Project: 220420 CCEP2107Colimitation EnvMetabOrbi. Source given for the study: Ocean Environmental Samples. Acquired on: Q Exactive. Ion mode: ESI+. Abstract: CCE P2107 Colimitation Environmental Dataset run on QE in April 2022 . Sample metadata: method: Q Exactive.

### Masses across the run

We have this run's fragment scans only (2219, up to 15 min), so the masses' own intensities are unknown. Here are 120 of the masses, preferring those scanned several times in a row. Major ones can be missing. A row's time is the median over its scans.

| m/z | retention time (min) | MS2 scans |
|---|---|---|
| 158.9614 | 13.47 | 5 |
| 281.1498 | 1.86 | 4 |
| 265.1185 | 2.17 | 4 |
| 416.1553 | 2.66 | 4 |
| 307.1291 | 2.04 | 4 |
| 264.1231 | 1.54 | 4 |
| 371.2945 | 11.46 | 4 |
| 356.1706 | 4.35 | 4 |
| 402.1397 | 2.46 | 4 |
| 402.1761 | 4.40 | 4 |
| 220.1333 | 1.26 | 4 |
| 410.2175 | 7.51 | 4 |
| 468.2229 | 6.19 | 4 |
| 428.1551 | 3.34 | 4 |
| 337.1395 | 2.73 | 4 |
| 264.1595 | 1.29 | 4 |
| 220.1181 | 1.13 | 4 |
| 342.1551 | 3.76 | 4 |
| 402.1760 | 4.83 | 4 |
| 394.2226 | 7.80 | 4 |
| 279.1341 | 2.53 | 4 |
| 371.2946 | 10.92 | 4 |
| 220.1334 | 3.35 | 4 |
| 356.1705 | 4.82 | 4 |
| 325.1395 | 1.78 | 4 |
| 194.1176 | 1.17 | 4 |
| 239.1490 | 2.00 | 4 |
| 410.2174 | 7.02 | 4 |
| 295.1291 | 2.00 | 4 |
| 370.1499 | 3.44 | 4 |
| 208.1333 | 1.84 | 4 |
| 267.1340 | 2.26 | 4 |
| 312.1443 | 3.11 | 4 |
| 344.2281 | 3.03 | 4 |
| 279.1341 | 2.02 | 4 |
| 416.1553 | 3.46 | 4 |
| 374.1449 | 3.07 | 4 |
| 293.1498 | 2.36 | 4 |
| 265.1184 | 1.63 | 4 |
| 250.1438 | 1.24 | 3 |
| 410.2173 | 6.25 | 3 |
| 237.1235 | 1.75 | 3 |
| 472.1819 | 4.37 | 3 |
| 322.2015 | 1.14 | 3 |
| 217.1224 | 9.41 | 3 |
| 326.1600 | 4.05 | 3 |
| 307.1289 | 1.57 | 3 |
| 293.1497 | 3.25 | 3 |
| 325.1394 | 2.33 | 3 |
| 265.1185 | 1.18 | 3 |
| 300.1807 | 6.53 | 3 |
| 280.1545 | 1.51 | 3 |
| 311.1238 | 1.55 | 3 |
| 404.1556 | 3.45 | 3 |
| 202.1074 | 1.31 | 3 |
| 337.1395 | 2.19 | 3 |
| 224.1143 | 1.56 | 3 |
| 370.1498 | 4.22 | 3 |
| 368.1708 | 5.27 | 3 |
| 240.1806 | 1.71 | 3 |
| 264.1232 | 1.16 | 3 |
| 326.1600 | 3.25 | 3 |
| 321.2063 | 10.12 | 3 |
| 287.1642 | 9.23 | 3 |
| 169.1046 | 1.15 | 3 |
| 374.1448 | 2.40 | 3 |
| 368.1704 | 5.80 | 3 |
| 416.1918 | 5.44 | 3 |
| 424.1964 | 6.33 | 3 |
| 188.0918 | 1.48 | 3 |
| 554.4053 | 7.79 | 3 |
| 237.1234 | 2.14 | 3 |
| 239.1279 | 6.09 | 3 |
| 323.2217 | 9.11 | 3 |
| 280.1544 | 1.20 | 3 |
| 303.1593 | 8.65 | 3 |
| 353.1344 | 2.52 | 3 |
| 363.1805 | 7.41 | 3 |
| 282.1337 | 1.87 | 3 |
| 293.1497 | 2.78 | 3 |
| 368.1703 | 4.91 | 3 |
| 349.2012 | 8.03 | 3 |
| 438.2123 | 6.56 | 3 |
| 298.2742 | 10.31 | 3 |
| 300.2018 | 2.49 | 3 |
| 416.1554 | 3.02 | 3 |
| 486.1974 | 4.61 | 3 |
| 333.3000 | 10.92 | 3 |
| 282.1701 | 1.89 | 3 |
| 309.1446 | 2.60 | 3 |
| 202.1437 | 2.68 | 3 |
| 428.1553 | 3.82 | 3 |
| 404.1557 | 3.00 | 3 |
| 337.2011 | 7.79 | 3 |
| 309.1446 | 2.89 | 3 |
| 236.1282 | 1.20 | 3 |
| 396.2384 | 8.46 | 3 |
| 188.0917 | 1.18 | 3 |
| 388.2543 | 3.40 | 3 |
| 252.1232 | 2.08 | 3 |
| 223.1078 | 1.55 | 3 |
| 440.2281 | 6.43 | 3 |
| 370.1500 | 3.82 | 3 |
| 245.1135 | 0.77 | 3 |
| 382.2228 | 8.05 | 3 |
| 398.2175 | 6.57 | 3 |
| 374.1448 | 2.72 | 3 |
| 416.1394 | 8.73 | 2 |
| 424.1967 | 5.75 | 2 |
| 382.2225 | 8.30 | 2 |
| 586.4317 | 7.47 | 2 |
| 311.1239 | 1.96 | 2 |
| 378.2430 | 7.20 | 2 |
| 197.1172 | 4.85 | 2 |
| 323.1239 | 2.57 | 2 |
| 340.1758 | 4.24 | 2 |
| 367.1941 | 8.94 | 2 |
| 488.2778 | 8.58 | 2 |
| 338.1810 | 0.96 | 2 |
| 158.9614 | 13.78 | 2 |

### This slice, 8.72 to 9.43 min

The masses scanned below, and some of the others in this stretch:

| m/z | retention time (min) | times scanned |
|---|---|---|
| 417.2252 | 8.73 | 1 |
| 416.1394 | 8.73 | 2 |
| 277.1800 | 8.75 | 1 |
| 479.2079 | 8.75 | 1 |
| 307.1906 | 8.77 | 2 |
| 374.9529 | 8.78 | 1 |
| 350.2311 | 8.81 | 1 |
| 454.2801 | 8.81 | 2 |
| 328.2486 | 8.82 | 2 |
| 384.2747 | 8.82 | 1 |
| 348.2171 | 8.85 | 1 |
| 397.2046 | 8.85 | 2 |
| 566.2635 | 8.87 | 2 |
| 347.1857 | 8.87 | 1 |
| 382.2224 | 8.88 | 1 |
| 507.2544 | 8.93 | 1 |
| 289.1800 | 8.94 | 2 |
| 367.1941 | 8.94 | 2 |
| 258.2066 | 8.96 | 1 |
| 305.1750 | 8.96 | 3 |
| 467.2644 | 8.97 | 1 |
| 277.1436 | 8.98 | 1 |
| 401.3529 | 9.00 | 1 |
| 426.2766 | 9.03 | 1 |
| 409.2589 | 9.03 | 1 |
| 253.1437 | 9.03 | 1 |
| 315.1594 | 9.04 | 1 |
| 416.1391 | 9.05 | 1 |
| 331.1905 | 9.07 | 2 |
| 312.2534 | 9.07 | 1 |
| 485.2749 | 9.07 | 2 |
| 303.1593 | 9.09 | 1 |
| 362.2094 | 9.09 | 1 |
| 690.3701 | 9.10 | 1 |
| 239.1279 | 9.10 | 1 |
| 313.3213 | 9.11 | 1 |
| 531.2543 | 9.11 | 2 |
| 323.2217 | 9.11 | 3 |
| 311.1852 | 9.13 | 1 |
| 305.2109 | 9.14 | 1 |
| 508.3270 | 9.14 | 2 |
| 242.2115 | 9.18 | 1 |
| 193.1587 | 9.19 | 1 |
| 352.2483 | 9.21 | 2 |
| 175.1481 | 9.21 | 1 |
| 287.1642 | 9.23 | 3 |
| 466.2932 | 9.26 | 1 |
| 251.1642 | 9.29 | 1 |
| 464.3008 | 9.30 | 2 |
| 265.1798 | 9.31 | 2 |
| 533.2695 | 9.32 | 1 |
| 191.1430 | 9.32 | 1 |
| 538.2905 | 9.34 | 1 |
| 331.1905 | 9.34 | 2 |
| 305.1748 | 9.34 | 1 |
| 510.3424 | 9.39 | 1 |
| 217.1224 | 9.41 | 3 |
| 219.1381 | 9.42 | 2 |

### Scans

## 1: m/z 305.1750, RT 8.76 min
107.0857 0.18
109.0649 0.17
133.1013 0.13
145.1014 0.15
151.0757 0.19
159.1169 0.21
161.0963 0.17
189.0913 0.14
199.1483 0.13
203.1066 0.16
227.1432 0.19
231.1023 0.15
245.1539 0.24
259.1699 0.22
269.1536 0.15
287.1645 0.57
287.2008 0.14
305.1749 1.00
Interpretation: Ion formula C18H25O4+; adduct and structure open. Estimated probability 1.00.
Peak formulas, by exact mass: m/z 107.0857 C8H11+; m/z 109.0649 C7H9O+; m/z 151.0757 C9H11O2+; m/z 159.1169 C12H15+; m/z 161.0963 C11H13O+; m/z 189.0913 C12H13O2+; m/z 199.1483 C15H19+; m/z 203.1066 C13H15O2+; m/z 227.1432 C16H19O+ (loss of C2H6O3); m/z 231.1023 C14H15O3+ (loss of C4H10O); m/z 245.1539 C16H21O2+ (loss of C2H4O2); m/z 259.1699 C17H23O2+ (loss of CH2O2); m/z 269.1536 C18H21O2+ (loss of 2 H2O); m/z 287.1645 C18H23O3+ (loss of H2O); m/z 305.1749 precursor

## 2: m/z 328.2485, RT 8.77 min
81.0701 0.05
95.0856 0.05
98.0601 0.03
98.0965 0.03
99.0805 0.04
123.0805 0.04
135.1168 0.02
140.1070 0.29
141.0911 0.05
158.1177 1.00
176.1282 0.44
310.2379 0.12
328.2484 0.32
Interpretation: Level 3: C18H33NO4 | [M+H]+ | CC(C)CC1NC(=O)CCCCCCCC(C)OC(=O)CC1O or isomer.
Peak formulas, by exact mass: m/z 123.0805 C8H11O+; m/z 135.1168 C10H15+; m/z 140.1070 C8H14NO+; m/z 158.1177 C8H16NO2+; m/z 176.1282 C8H18NO3+; m/z 310.2379 C18H32NO3+ (loss of H2O); m/z 328.2484 precursor

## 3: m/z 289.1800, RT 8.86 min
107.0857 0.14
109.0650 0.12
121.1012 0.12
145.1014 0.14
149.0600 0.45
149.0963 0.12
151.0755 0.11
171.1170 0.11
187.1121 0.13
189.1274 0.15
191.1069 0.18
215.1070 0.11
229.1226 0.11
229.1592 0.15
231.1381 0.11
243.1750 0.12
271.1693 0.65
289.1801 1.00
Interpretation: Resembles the [M+H]+ spectrum of 3,8,12,16-tetramethyl-7,18-dioxatricyclo[13.3.0.06,8]octadeca-2,11,15-trien-17-one (CC1=CCCC2(C)OC2CCC(C)=CC2OC(=O)C(C)=C2CC1, m/z 317.2111); the precursor differs by -C2H4. Formula C18H24O3, [M+H]+. The formula is firmer than the structure.
Peak formulas, by exact mass: m/z 107.0857 C8H11+; m/z 121.1012 C9H13+; m/z 149.0600 C9H9O2+; m/z 149.0963 C10H13O+; m/z 171.1170 C13H15+; m/z 189.1274 C13H17O+; m/z 191.1069 C12H15O2+ (loss of C6H10O); m/z 229.1592 C16H21O+ (loss of C2H4O2); m/z 243.1750 C17H23O+ (loss of CH2O2); m/z 271.1693 C18H23O2+ (loss of H2O); m/z 289.1801 precursor

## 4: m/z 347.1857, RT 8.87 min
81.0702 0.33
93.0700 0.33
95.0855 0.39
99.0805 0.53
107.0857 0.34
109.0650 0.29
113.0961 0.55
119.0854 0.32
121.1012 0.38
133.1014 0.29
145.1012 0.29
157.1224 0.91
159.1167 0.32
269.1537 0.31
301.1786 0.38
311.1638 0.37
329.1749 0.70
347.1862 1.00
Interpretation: Ion formula C20H27O5+; adduct and structure open. Estimated probability 1.00.
Peak formulas, by exact mass: m/z 81.0702 C6H9+; m/z 93.0700 C7H9+; m/z 95.0855 C7H11+; m/z 99.0805 C6H11O+; m/z 107.0857 C8H11+; m/z 109.0650 C7H9O+; m/z 113.0961 C7H13O+; m/z 119.0854 C9H11+; m/z 121.1012 C9H13+; m/z 157.1224 C9H17O2+; m/z 159.1167 C12H15+; m/z 269.1537 C18H21O2+ (loss of C2H6O3); m/z 311.1638 C20H23O3+ (loss of 2 H2O); m/z 329.1749 C20H25O4+ (loss of H2O); m/z 347.1862 precursor

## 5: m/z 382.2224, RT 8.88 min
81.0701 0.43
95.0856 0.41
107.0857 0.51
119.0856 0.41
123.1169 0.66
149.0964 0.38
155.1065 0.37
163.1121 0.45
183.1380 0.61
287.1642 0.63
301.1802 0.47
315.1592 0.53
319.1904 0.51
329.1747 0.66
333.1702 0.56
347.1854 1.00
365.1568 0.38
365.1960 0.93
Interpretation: C20H32NO6+; most likely C20H28O6 as [M+NH4]+. No structure assigned. Estimated probability 0.93.
Peak formulas, by exact mass: m/z 81.0701 C6H9+; m/z 95.0856 C7H11+; m/z 107.0857 C8H11+; m/z 119.0856 C9H11+; m/z 123.1169 C9H15+; m/z 149.0964 C10H13O+; m/z 155.1065 C9H15O2+; m/z 163.1121 C11H15O+; m/z 183.1380 C11H19O2+; m/z 287.1642 C18H23O3+; m/z 301.1802 C19H25O3+; m/z 315.1592 C19H23O4+; m/z 319.1904 C19H27O4+ (loss of CH5NO2); m/z 329.1747 C20H25O4+ (loss of 2 H2O + NH3); m/z 333.1702 C19H25O5+; m/z 347.1854 C20H27O5+ (loss of H2O + NH3); m/z 365.1960 C20H29O6+ (loss of NH3)

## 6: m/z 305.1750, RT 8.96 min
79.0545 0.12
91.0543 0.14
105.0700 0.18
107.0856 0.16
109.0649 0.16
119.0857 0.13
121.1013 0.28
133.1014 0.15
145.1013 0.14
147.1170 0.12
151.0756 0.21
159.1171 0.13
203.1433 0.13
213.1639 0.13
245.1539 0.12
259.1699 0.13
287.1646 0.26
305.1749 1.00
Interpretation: Ion formula C18H25O4+; adduct and structure open. Estimated probability 0.99.
Peak formulas, by exact mass: m/z 79.0545 C6H7+; m/z 91.0543 C7H7+; m/z 105.0700 C8H9+; m/z 107.0856 C8H11+; m/z 109.0649 C7H9O+; m/z 119.0857 C9H11+; m/z 121.1013 C9H13+; m/z 147.1170 C11H15+; m/z 151.0756 C9H11O2+; m/z 159.1171 C12H15+; m/z 203.1433 C14H19O+; m/z 213.1639 C16H21+ (loss of C2H4O4); m/z 245.1539 C16H21O2+ (loss of C2H4O2); m/z 259.1699 C17H23O2+ (loss of CH2O2); m/z 287.1646 C18H23O3+ (loss of H2O); m/z 305.1749 precursor
Ranked candidates for C18H24O4 [M+H]+: C=C1CCC(C2CC(=O)OC2=O)C(=O)CCC2C1CC2(C)C (0.25); not listed (0.75)

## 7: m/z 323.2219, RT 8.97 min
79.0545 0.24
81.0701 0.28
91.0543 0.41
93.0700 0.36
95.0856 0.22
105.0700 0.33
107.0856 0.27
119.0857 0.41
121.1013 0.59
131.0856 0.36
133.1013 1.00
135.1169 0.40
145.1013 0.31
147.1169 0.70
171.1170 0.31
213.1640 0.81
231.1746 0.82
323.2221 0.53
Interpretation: Ion formula C19H31O4+; adduct and structure open. Estimated probability 1.00.
Peak formulas, by exact mass: m/z 79.0545 C6H7+; m/z 81.0701 C6H9+; m/z 91.0543 C7H7+; m/z 93.0700 C7H9+; m/z 95.0856 C7H11+; m/z 105.0700 C8H9+; m/z 107.0856 C8H11+; m/z 119.0857 C9H11+; m/z 121.1013 C9H13+; m/z 131.0856 C10H11+; m/z 135.1169 C10H15+; m/z 147.1169 C11H15+; m/z 171.1170 C13H15+; m/z 213.1640 C16H21+; m/z 231.1746 C16H23O+ (loss of C3H8O3); m/z 323.2221 precursor

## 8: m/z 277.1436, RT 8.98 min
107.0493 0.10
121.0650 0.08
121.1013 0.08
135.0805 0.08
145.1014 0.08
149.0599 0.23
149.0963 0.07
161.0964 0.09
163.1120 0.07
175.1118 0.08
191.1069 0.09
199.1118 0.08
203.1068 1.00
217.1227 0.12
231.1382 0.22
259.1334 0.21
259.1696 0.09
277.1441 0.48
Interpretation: Ion formula C16H21O4+; adduct and structure open. Estimated probability 1.00.
Peak formulas, by exact mass: m/z 107.0493 C7H7O+; m/z 121.0650 C8H9O+; m/z 121.1013 C9H13+; m/z 135.0805 C9H11O+; m/z 149.0599 C9H9O2+; m/z 149.0963 C10H13O+; m/z 161.0964 C11H13O+; m/z 163.1120 C11H15O+; m/z 175.1118 C12H15O+; m/z 191.1069 C12H15O2+ (loss of C4H6O2); m/z 199.1118 C14H15O+ (loss of C2H6O3); m/z 203.1068 C13H15O2+ (loss of C3H6O2); m/z 217.1227 C14H17O2+ (loss of C2H4O2); m/z 231.1382 C15H19O2+ (loss of CH2O2); m/z 259.1334 C16H19O3+ (loss of H2O); m/z 277.1441 precursor

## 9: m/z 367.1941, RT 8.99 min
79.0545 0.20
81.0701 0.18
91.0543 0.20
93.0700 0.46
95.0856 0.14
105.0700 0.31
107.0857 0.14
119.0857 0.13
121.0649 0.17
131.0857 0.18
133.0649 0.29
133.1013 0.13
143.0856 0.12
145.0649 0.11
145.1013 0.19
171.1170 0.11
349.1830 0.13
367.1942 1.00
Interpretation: Level 4: C20H31O4S+.
Peak formulas, by exact mass: m/z 79.0545 C6H7+; m/z 81.0701 C6H9+; m/z 91.0543 C7H7+; m/z 93.0700 C7H9+; m/z 95.0856 C7H11+; m/z 105.0700 C8H9+; m/z 107.0857 C8H11+; m/z 119.0857 C9H11+; m/z 121.0649 C8H9O+; m/z 131.0857 C10H11+; m/z 133.0649 C9H9O+; m/z 143.0856 C11H11+; m/z 145.0649 C10H9O+; m/z 171.1170 C13H15+; m/z 349.1830 C20H29O3S+ (loss of H2O); m/z 367.1942 precursor

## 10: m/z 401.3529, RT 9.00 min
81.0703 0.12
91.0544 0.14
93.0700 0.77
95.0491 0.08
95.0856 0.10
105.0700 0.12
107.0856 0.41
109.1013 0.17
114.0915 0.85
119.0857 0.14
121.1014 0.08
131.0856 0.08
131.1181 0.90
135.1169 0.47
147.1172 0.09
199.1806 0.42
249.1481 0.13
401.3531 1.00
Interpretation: Tentative formulas, best first: C26H45N2O+, score 0.76. Top candidate: [M+H]+ of C26H44N2O. Under C26H45N2O+: peaks explained: 199.1806 C11H23N2O+, 147.1172 C11H15+, 135.1169 C10H15+, 131.1181 C6H15N2O+, 131.0856 C10H11+, 121.1014 C9H13+, 119.0857 C9H11+, 114.0915 C6H12NO+, 109.1013 C8H13+, 107.0856 C8H11+, 105.0700 C8H9+, 95.0856 C7H11+, 95.0491 C6H7O+, 93.0700 C7H9+, 91.0544 C7H7+, 81.0703 C6H9+. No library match.

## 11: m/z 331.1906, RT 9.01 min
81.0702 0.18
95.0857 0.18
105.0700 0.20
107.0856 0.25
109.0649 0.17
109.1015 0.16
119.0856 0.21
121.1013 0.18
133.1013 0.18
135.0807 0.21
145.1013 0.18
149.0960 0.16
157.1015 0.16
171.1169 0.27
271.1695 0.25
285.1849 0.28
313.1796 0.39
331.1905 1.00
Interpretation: Ion formula C20H27O4+; adduct and structure open. Estimated probability 1.00.
Peak formulas, by exact mass: m/z 81.0702 C6H9+; m/z 95.0857 C7H11+; m/z 105.0700 C8H9+; m/z 107.0856 C8H11+; m/z 109.0649 C7H9O+; m/z 109.1015 C8H13+; m/z 119.0856 C9H11+; m/z 121.1013 C9H13+; m/z 135.0807 C9H11O+; m/z 149.0960 C10H13O+; m/z 157.1015 C12H13+; m/z 171.1169 C13H15+; m/z 271.1695 C18H23O2+ (loss of C2H4O2); m/z 285.1849 C19H25O2+ (loss of CH2O2); m/z 313.1796 C20H25O3+ (loss of H2O); m/z 331.1905 precursor

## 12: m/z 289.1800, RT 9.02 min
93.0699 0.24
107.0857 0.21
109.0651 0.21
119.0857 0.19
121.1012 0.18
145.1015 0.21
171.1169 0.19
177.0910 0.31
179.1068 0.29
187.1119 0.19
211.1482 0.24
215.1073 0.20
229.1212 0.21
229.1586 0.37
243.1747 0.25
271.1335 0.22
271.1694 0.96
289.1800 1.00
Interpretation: Ion formula C18H25O3+; adduct and structure open. Estimated probability 0.98.
Peak formulas, by exact mass: m/z 93.0699 C7H9+; m/z 107.0857 C8H11+; m/z 109.0651 C7H9O+; m/z 119.0857 C9H11+; m/z 121.1012 C9H13+; m/z 171.1169 C13H15+; m/z 177.0910 C11H13O2+; m/z 179.1068 C11H15O2+; m/z 187.1119 C13H15O+; m/z 211.1482 C16H19+ (loss of C2H6O3); m/z 215.1073 C14H15O2+ (loss of C4H10O); m/z 229.1586 C16H21O+ (loss of C2H4O2); m/z 243.1747 C17H23O+ (loss of CH2O2); m/z 271.1694 C18H23O2+ (loss of H2O); m/z 289.1800 precursor

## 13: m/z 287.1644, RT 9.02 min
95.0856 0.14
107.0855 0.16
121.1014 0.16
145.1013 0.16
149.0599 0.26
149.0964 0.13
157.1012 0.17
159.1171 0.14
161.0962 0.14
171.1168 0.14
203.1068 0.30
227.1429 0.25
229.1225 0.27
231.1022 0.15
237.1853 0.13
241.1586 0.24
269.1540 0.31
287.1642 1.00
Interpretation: Ion formula C18H23O3+; adduct and structure open. Estimated probability 1.00.
Peak formulas, by exact mass: m/z 95.0856 C7H11+; m/z 107.0855 C8H11+; m/z 121.1014 C9H13+; m/z 149.0599 C9H9O2+; m/z 149.0964 C10H13O+; m/z 157.1012 C12H13+; m/z 159.1171 C12H15+; m/z 161.0962 C11H13O+; m/z 171.1168 C13H15+; m/z 203.1068 C13H15O2+ (loss of C5H8O); m/z 227.1429 C16H19O+ (loss of C2H4O2); m/z 229.1225 C15H17O2+ (loss of C3H6O); m/z 231.1022 C14H15O3+ (loss of C4H8); m/z 241.1586 C17H21O+ (loss of CH2O2); m/z 269.1540 C18H21O2+ (loss of H2O); m/z 287.1642 precursor

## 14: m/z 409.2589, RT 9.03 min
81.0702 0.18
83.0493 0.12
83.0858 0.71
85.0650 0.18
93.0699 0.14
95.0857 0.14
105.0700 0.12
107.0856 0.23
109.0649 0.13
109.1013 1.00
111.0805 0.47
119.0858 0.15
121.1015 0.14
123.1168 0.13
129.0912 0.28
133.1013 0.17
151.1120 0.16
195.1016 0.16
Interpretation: C23H37O6+; most likely C23H36O6 as [M+H]+. No structure assigned. Estimated probability 0.85.
Peak formulas, by exact mass: m/z 81.0702 C6H9+; m/z 83.0493 C5H7O+; m/z 83.0858 C6H11+; m/z 85.0650 C5H9O+; m/z 93.0699 C7H9+; m/z 95.0857 C7H11+; m/z 105.0700 C8H9+; m/z 107.0856 C8H11+; m/z 109.0649 C7H9O+; m/z 109.1013 C8H13+; m/z 111.0805 C7H11O+; m/z 119.0858 C9H11+; m/z 121.1015 C9H13+; m/z 123.1168 C9H15+; m/z 129.0912 C7H13O2+; m/z 151.1120 C10H15O+; m/z 195.1016 C11H15O3+

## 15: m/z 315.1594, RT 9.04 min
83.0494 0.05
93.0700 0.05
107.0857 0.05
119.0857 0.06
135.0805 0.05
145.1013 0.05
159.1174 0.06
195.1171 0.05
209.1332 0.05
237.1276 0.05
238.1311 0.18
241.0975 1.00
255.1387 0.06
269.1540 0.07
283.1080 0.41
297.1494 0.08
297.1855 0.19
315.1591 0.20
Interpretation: Best ion formula, uncertain: C19H23O4+. Some main peaks are unassigned, so the spectrum may be mixed.

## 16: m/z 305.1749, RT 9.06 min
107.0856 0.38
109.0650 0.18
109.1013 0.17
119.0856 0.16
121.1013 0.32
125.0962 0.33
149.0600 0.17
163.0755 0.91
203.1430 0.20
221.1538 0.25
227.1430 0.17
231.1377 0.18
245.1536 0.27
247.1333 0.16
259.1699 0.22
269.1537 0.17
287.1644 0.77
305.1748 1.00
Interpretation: Ion formula C18H25O4+; adduct and structure open. Estimated probability 1.00.
Peak formulas, by exact mass: m/z 107.0856 C8H11+; m/z 109.0650 C7H9O+; m/z 109.1013 C8H13+; m/z 119.0856 C9H11+; m/z 121.1013 C9H13+; m/z 125.0962 C8H13O+; m/z 149.0600 C9H9O2+; m/z 163.0755 C10H11O2+; m/z 203.1430 C14H19O+; m/z 221.1538 C14H21O2+ (loss of C4H4O2); m/z 227.1430 C16H19O+ (loss of C2H6O3); m/z 231.1377 C15H19O2+ (loss of C3H6O2); m/z 245.1536 C16H21O2+ (loss of C2H4O2); m/z 247.1333 C15H19O3+ (loss of C3H6O); m/z 259.1699 C17H23O2+ (loss of CH2O2); m/z 269.1537 C18H21O2+ (loss of 2 H2O); m/z 287.1644 C18H23O3+ (loss of H2O); m/z 305.1748 precursor

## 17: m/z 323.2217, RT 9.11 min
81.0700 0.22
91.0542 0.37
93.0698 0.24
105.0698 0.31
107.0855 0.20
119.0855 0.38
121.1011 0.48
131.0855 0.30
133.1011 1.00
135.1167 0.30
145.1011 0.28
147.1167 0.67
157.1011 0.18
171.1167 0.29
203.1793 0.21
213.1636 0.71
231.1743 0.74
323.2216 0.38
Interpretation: Ion formula C19H31O4+; adduct and structure open. Estimated probability 1.00.
Peak formulas, by exact mass: m/z 81.0700 C6H9+; m/z 91.0542 C7H7+; m/z 93.0698 C7H9+; m/z 105.0698 C8H9+; m/z 107.0855 C8H11+; m/z 119.0855 C9H11+; m/z 121.1011 C9H13+; m/z 131.0855 C10H11+; m/z 135.1167 C10H15+; m/z 147.1167 C11H15+; m/z 157.1011 C12H13+; m/z 171.1167 C13H15+; m/z 203.1793 C15H23+; m/z 213.1636 C16H21+; m/z 231.1743 C16H23O+ (loss of C3H8O3); m/z 323.2216 precursor

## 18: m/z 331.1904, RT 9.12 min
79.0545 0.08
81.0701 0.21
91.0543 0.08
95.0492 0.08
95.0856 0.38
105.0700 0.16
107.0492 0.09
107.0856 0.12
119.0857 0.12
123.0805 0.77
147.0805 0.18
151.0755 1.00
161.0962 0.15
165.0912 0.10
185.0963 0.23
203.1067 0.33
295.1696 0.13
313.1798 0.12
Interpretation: Ion formula C20H27O4+; adduct and structure open. Estimated probability 1.00.
Peak formulas, by exact mass: m/z 79.0545 C6H7+; m/z 81.0701 C6H9+; m/z 91.0543 C7H7+; m/z 95.0492 C6H7O+; m/z 95.0856 C7H11+; m/z 105.0700 C8H9+; m/z 107.0492 C7H7O+; m/z 107.0856 C8H11+; m/z 119.0857 C9H11+; m/z 123.0805 C8H11O+; m/z 147.0805 C10H11O+; m/z 151.0755 C9H11O2+; m/z 161.0962 C11H13O+; m/z 165.0912 C10H13O2+; m/z 185.0963 C13H13O+; m/z 203.1067 C13H15O2+; m/z 295.1696 C20H23O2+ (loss of 2 H2O); m/z 313.1798 C20H25O3+ (loss of H2O)

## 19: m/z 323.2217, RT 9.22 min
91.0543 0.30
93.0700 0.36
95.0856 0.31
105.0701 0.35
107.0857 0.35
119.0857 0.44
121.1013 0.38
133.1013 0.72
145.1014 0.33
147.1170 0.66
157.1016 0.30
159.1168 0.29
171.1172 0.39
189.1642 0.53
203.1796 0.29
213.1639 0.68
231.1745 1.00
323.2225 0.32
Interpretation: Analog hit: Normethandrone | CC1(O)CCC2C3CCC4=CC(=O)CCC4C3CCC21C | [M+H]+ | delta +34.0055 | +H2O2. Ion C19H31O4+, neutral C19H30O4. The link is tentative.
Peak formulas, by exact mass: m/z 91.0543 C7H7+; m/z 93.0700 C7H9+; m/z 95.0856 C7H11+; m/z 105.0701 C8H9+; m/z 107.0857 C8H11+; m/z 119.0857 C9H11+; m/z 121.1013 C9H13+; m/z 147.1170 C11H15+; m/z 157.1016 C12H13+; m/z 159.1168 C12H15+; m/z 171.1172 C13H15+; m/z 213.1639 C16H21+; m/z 231.1745 C16H23O+ (loss of C3H8O3); m/z 323.2225 precursor

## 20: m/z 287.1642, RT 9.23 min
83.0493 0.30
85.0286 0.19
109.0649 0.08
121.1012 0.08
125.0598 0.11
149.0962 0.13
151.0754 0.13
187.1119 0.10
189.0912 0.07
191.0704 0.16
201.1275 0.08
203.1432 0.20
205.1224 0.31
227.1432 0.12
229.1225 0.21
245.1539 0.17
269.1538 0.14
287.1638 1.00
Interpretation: Ion formula C18H23O3+; adduct and structure open. Estimated probability 0.99.
Peak formulas, by exact mass: m/z 83.0493 C5H7O+; m/z 85.0286 C4H5O2+; m/z 109.0649 C7H9O+; m/z 121.1012 C9H13+; m/z 125.0598 C7H9O2+; m/z 149.0962 C10H13O+; m/z 151.0754 C9H11O2+; m/z 187.1119 C13H15O+; m/z 189.0912 C12H13O2+ (loss of C6H10O); m/z 191.0704 C11H11O3+ (loss of C7H12); m/z 201.1275 C14H17O+ (loss of C4H6O2); m/z 203.1432 C14H19O+ (loss of C4H4O2); m/z 205.1224 C13H17O2+ (loss of C5H6O); m/z 227.1432 C16H19O+ (loss of C2H4O2); m/z 229.1225 C15H17O2+ (loss of C3H6O); m/z 245.1539 C16H21O2+ (loss of C2H2O); m/z 269.1538 C18H21O2+ (loss of H2O); m/z 287.1638 precursor

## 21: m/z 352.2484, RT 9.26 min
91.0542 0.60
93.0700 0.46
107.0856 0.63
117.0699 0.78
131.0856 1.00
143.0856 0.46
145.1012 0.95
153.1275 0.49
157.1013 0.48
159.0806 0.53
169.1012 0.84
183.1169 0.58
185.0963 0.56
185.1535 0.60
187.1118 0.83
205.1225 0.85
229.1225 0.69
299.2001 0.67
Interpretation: C20H34NO4+; most likely C20H30O4 as [M+NH4]+. No structure assigned. Estimated probability 0.97.
Peak formulas, by exact mass: m/z 91.0542 C7H7+; m/z 93.0700 C7H9+; m/z 107.0856 C8H11+; m/z 117.0699 C9H9+; m/z 131.0856 C10H11+; m/z 143.0856 C11H11+; m/z 153.1275 C10H17O+; m/z 157.1013 C12H13+; m/z 159.0806 C11H11O+; m/z 169.1012 C13H13+; m/z 183.1169 C14H15+; m/z 185.0963 C13H13O+; m/z 185.1535 C11H21O2+; m/z 187.1118 C13H15O+; m/z 205.1225 C13H17O2+; m/z 299.2001 C20H27O2+ (loss of 2 H2O + NH3)

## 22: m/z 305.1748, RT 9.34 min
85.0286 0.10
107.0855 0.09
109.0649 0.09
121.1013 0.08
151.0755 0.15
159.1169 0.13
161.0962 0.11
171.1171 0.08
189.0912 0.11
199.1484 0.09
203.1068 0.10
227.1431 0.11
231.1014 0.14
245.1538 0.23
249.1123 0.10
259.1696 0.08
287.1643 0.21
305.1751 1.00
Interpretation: Ion formula C18H25O4+; adduct and structure open. Estimated probability 1.00.
Peak formulas, by exact mass: m/z 85.0286 C4H5O2+; m/z 107.0855 C8H11+; m/z 109.0649 C7H9O+; m/z 121.1013 C9H13+; m/z 151.0755 C9H11O2+; m/z 159.1169 C12H15+; m/z 161.0962 C11H13O+; m/z 171.1171 C13H15+; m/z 189.0912 C12H13O2+; m/z 199.1484 C15H19+; m/z 203.1068 C13H15O2+; m/z 227.1431 C16H19O+ (loss of C2H6O3); m/z 231.1014 C14H15O3+ (loss of C4H10O); m/z 245.1538 C16H21O2+ (loss of C2H4O2); m/z 249.1123 C14H17O4+ (loss of C4H8); m/z 259.1696 C17H23O2+ (loss of CH2O2); m/z 287.1643 C18H23O3+ (loss of H2O); m/z 305.1751 precursor

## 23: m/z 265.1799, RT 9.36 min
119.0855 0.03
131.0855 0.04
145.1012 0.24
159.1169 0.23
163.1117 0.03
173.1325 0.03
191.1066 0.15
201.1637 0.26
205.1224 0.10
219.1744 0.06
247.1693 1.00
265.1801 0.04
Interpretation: Ion formula C16H25O3+; adduct and structure open. Estimated probability 1.00.
Peak formulas, by exact mass: m/z 131.0855 C10H11+; m/z 159.1169 C12H15+; m/z 191.1066 C12H15O2+ (loss of C4H10O); m/z 201.1637 C15H21+ (loss of CH2O2 + H2O); m/z 205.1224 C13H17O2+ (loss of C3H8O); m/z 219.1744 C15H23O+ (loss of CH2O2); m/z 247.1693 C16H23O2+ (loss of H2O); m/z 265.1801 precursor

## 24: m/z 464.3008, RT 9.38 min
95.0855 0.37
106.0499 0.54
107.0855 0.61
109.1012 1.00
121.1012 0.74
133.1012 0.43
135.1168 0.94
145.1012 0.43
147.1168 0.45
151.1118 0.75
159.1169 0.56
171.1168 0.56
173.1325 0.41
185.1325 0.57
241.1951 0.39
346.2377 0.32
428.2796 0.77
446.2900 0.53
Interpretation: Ion formula C26H42NO6+; adduct and structure open. Estimated probability 1.00.
Peak formulas, by exact mass: m/z 95.0855 C7H11+; m/z 106.0499 C3H8NO3+; m/z 107.0855 C8H11+; m/z 109.1012 C8H13+; m/z 121.1012 C9H13+; m/z 135.1168 C10H15+; m/z 147.1168 C11H15+; m/z 151.1118 C10H15O+; m/z 159.1169 C12H15+; m/z 171.1168 C13H15+; m/z 173.1325 C13H17+; m/z 185.1325 C14H17+; m/z 241.1951 C18H25+; m/z 346.2377 C21H32NO3+; m/z 428.2796 C26H38NO4+ (loss of 2 H2O); m/z 446.2900 C26H40NO5+ (loss of H2O)

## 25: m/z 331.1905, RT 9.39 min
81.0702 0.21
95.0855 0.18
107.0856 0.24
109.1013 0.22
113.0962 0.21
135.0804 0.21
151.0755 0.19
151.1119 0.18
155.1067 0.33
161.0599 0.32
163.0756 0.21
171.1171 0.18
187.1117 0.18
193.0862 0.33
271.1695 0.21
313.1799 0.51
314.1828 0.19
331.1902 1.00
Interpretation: Ion formula C20H27O4+; adduct and structure open. Estimated probability 1.00.
Peak formulas, by exact mass: m/z 81.0702 C6H9+; m/z 95.0855 C7H11+; m/z 107.0856 C8H11+; m/z 109.1013 C8H13+; m/z 113.0962 C7H13O+; m/z 135.0804 C9H11O+; m/z 151.0755 C9H11O2+; m/z 151.1119 C10H15O+; m/z 155.1067 C9H15O2+; m/z 161.0599 C10H9O2+; m/z 163.0756 C10H11O2+; m/z 171.1171 C13H15+; m/z 187.1117 C13H15O+; m/z 193.0862 C11H13O3+; m/z 271.1695 C18H23O2+ (loss of C2H4O2); m/z 313.1799 C20H25O3+ (loss of H2O); m/z 331.1902 precursor

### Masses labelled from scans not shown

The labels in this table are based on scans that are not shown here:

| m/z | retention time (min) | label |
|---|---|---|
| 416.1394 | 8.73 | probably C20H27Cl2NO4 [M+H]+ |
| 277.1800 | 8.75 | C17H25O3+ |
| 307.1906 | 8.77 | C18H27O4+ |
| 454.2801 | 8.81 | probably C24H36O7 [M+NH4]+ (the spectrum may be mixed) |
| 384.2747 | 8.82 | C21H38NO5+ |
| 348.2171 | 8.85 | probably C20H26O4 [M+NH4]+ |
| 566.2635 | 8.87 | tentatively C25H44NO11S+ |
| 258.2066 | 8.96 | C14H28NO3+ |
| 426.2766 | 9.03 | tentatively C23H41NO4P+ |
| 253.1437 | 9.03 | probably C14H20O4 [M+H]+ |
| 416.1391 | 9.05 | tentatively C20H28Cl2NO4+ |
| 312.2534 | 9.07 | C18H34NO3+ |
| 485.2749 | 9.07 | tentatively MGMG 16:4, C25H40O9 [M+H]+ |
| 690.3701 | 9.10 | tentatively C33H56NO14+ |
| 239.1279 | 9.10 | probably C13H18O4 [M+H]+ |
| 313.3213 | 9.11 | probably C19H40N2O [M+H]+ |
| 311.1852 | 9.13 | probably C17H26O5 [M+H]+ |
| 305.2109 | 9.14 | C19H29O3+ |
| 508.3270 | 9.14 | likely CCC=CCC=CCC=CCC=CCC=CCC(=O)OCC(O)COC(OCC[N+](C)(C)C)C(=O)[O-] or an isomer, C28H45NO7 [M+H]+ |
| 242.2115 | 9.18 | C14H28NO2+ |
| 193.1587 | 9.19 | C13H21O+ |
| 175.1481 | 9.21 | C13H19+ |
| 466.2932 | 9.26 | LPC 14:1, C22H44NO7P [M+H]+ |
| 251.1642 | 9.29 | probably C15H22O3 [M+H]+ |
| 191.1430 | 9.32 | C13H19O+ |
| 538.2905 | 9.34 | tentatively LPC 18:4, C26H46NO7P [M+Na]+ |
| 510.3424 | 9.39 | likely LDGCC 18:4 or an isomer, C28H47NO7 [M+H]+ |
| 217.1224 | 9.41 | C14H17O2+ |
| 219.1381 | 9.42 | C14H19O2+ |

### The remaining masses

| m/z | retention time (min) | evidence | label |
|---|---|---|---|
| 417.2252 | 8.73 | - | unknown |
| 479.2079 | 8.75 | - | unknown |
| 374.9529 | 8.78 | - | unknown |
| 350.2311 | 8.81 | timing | probably [M+Na]+ of the molecule that gives 328.2486 (tentatively CC(C)CC1NC(=O)CCCCCCCC(C)OC(=O)CC1O or an isomer) |
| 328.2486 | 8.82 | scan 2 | tentatively CC(C)CC1NC(=O)CCCCCCCC(C)OC(=O)CC1O or an isomer, C18H33NO4 [M+H]+ |
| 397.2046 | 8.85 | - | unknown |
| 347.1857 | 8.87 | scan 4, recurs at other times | C20H27O5+ (perhaps background, or a peak's tail) |
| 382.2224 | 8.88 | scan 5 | probably C20H28O6 [M+NH4]+ |
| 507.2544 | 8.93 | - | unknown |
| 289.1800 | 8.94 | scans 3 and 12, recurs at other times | probably C18H24O3 [M+H]+ (perhaps background, or a peak's tail) |
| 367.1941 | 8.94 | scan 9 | C20H31O4S+ |
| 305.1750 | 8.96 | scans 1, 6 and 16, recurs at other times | C18H25O4+ (perhaps background, or a peak's tail) |
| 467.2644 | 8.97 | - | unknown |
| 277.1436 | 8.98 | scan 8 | C16H21O4+ |
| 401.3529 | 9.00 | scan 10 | unknown |
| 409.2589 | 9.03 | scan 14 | probably C23H36O6 [M+H]+ |
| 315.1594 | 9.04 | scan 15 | tentatively C19H23O4+ (the spectrum may be mixed) |
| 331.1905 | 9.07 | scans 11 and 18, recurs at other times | C20H27O4+ (perhaps background, or a peak's tail) |
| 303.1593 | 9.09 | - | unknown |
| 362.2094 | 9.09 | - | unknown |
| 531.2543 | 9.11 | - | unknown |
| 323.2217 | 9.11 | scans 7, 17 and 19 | probably C19H30O4 [M+H]+ |
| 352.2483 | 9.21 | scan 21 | probably C20H30O4 [M+NH4]+ |
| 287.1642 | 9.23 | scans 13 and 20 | C18H23O3+ |
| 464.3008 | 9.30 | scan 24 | C26H42NO6+ |
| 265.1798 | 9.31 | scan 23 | C16H25O3+ |
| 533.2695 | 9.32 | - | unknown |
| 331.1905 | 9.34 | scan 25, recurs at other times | C20H27O4+ (perhaps background, or a peak's tail) |
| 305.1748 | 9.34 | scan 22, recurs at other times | C18H25O4+ (perhaps background, or a peak's tail) |

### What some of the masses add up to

- At 8.82 min, 2 masses probably come from one molecule, tentatively CC(C)CC1NC(=O)CCCCCCCC(C)OC(=O)CC1O or an isomer (C18H33NO4): 328.2486 [M+H]+ and 350.2311 [M+Na]+.